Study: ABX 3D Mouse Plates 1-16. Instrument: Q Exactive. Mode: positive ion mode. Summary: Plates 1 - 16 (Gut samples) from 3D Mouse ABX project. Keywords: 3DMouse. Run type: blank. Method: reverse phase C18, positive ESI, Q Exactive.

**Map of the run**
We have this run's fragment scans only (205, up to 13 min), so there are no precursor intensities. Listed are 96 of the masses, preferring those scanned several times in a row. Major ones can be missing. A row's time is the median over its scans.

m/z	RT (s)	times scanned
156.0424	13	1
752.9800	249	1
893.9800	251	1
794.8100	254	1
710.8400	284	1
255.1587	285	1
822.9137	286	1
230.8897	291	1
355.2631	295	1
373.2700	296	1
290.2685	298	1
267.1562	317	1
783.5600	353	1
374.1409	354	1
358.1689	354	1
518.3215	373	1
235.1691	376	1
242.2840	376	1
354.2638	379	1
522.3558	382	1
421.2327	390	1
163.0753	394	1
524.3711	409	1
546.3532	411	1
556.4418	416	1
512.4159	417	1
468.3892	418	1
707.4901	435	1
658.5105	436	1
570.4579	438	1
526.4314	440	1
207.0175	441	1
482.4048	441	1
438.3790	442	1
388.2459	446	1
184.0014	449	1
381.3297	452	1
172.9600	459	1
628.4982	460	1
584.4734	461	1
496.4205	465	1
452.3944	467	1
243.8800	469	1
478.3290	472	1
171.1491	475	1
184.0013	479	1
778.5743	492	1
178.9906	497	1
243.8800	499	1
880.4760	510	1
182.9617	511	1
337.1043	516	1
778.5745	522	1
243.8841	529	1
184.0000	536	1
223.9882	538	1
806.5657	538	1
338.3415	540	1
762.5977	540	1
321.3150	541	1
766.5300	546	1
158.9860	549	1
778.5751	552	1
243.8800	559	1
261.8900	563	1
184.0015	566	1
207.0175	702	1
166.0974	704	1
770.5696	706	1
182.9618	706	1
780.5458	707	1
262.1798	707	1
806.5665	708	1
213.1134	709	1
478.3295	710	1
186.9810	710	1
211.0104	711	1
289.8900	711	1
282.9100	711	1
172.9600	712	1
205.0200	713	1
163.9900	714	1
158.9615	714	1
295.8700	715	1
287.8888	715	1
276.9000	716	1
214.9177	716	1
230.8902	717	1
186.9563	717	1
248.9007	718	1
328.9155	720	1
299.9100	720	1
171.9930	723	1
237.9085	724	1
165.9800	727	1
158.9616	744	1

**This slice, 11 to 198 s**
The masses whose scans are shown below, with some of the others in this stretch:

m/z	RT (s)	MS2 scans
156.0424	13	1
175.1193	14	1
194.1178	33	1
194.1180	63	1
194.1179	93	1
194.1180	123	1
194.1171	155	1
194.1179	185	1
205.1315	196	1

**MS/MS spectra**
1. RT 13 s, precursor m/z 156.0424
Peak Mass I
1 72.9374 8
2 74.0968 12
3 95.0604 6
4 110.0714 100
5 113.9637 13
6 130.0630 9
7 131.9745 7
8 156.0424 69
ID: Reads as inorganic or metal-containing ion. This scan alone may not settle the call. (p = 0.77)

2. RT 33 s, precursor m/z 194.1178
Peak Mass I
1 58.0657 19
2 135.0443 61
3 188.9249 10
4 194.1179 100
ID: Tentatively (4-carboxyphenyl)methyl-trimethylazanium, C[N+](C)(C)Cc1ccc(C(=O)O)cc1 (C11H16NO2, [M]+). (p = 0.57).
Candidates for C11H16NO2 [M]+, with the chance of each:
- (4-carboxyphenyl)methyl-trimethylazanium, C[N+](C)(C)Cc1ccc(C(=O)O)cc1 0.57
- (3-carboxyphenyl)methyl-trimethylazanium, C[N+](C)(C)Cc1cccc(C(=O)O)c1 0.06
- none of these 0.37
Assigned peaks:
- m/z 194.1179 C11H16NO2+ (precursor)
- m/z 135.0443 C8H7O2+ loss of C3H9N
- m/z 58.0657 C3H8N+

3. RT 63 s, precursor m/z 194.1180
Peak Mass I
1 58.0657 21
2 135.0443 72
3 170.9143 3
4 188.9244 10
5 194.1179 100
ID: Tentatively (4-carboxyphenyl)methyl-trimethylazanium, C[N+](C)(C)Cc1ccc(C(=O)O)cc1 (C11H16NO2, [M]+). (p = 0.57).
Candidates for C11H16NO2 [M]+, with the chance of each:
- (4-carboxyphenyl)methyl-trimethylazanium, C[N+](C)(C)Cc1ccc(C(=O)O)cc1 0.57
- (3-carboxyphenyl)methyl-trimethylazanium, C[N+](C)(C)Cc1cccc(C(=O)O)c1 0.06
- none of these 0.37
Assigned peaks:
- m/z 194.1179 C11H16NO2+ (precursor)
- m/z 135.0443 C8H7O2+ loss of C3H9N
- m/z 58.0657 C3H8N+

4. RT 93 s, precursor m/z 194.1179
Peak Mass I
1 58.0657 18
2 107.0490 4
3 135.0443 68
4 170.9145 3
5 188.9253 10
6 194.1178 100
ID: Tentatively (4-carboxyphenyl)methyl-trimethylazanium, C[N+](C)(C)Cc1ccc(C(=O)O)cc1 (C11H16NO2, [M]+). (p = 0.57).
Candidates for C11H16NO2 [M]+, with the chance of each:
- (4-carboxyphenyl)methyl-trimethylazanium, C[N+](C)(C)Cc1ccc(C(=O)O)cc1 0.57
- (3-carboxyphenyl)methyl-trimethylazanium, C[N+](C)(C)Cc1cccc(C(=O)O)c1 0.06
- none of these 0.37
Assigned peaks:
- m/z 194.1178 C11H16NO2+ (precursor)
- m/z 135.0443 C8H7O2+ loss of C3H9N
- m/z 107.0490 C7H7O+ loss of C4H9NO
- m/z 58.0657 C3H8N+

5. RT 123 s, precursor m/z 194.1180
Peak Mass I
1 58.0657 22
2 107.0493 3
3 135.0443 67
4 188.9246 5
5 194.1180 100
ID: Tentatively (4-carboxyphenyl)methyl-trimethylazanium, C[N+](C)(C)Cc1ccc(C(=O)O)cc1 (C11H16NO2, [M]+). (p = 0.58).
Candidates for C11H16NO2 [M]+, with the chance of each:
- (4-carboxyphenyl)methyl-trimethylazanium, C[N+](C)(C)Cc1ccc(C(=O)O)cc1 0.58
- (3-carboxyphenyl)methyl-trimethylazanium, C[N+](C)(C)Cc1cccc(C(=O)O)c1 0.06
- none of these 0.36
Assigned peaks:
- m/z 194.1180 C11H16NO2+ (precursor)
- m/z 135.0443 C8H7O2+ loss of C3H9N
- m/z 107.0493 C7H7O+ loss of C4H9NO
- m/z 58.0657 C3H8N+

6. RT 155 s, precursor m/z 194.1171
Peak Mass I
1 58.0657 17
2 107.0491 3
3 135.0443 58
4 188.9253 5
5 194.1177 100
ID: Tentatively (4-carboxyphenyl)methyl-trimethylazanium, C[N+](C)(C)Cc1ccc(C(=O)O)cc1 (C11H16NO2, [M]+). (p = 0.57).
Candidates for C11H16NO2 [M]+, with the chance of each:
- (4-carboxyphenyl)methyl-trimethylazanium, C[N+](C)(C)Cc1ccc(C(=O)O)cc1 0.57
- (3-carboxyphenyl)methyl-trimethylazanium, C[N+](C)(C)Cc1cccc(C(=O)O)c1 0.06
- none of these 0.37
Assigned peaks:
- m/z 194.1177 C11H16NO2+ (precursor)
- m/z 135.0443 C8H7O2+ loss of C3H9N
- m/z 107.0491 C7H7O+ loss of C4H9NO
- m/z 58.0657 C3H8N+

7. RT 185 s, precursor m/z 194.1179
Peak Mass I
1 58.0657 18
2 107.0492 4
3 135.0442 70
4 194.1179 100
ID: Tentatively (4-carboxyphenyl)methyl-trimethylazanium, C[N+](C)(C)Cc1ccc(C(=O)O)cc1 (C11H16NO2, [M]+). (p = 0.58).
Candidates for C11H16NO2 [M]+, with the chance of each:
- (4-carboxyphenyl)methyl-trimethylazanium, C[N+](C)(C)Cc1ccc(C(=O)O)cc1 0.58
- (3-carboxyphenyl)methyl-trimethylazanium, C[N+](C)(C)Cc1cccc(C(=O)O)c1 0.06
- none of these 0.36
Assigned peaks:
- m/z 194.1179 C11H16NO2+ (precursor)
- m/z 135.0442 C8H7O2+ loss of C3H9N
- m/z 107.0492 C7H7O+ loss of C4H9NO
- m/z 58.0657 C3H8N+

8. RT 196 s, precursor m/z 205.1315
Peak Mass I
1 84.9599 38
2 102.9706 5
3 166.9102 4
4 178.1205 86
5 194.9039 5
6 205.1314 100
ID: Ion formula probably C10H18N2NaO+. (p = 0.84).
Assigned peaks:
- m/z 205.1314 C10H18N2NaO+ (precursor)
- m/z 178.1205 C9H17NNaO+ loss of HCN

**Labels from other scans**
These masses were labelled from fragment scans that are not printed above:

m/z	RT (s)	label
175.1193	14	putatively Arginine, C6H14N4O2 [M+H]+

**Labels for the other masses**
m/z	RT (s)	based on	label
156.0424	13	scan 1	probably an inorganic or metal-containing ion
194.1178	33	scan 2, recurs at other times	tentatively (4-carboxyphenyl)methyl-trimethylazanium, C11H16NO2 [M]+, usually a lab contaminant (perhaps background, or a peak's tail)
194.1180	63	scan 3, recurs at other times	tentatively (4-carboxyphenyl)methyl-trimethylazanium, C11H16NO2 [M]+, usually a lab contaminant (perhaps background, or a peak's tail)
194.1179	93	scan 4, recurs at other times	tentatively (4-carboxyphenyl)methyl-trimethylazanium, C11H16NO2 [M]+, usually a lab contaminant (perhaps background, or a peak's tail)
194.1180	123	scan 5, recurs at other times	tentatively (4-carboxyphenyl)methyl-trimethylazanium, C11H16NO2 [M]+, usually a lab contaminant (perhaps background, or a peak's tail)
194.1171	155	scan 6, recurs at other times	tentatively (4-carboxyphenyl)methyl-trimethylazanium, C11H16NO2 [M]+, usually a lab contaminant (perhaps background, or a peak's tail)
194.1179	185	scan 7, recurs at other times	tentatively (4-carboxyphenyl)methyl-trimethylazanium, C11H16NO2 [M]+, usually a lab contaminant (perhaps background, or a peak's tail)
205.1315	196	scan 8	tentatively C10H18N2NaO+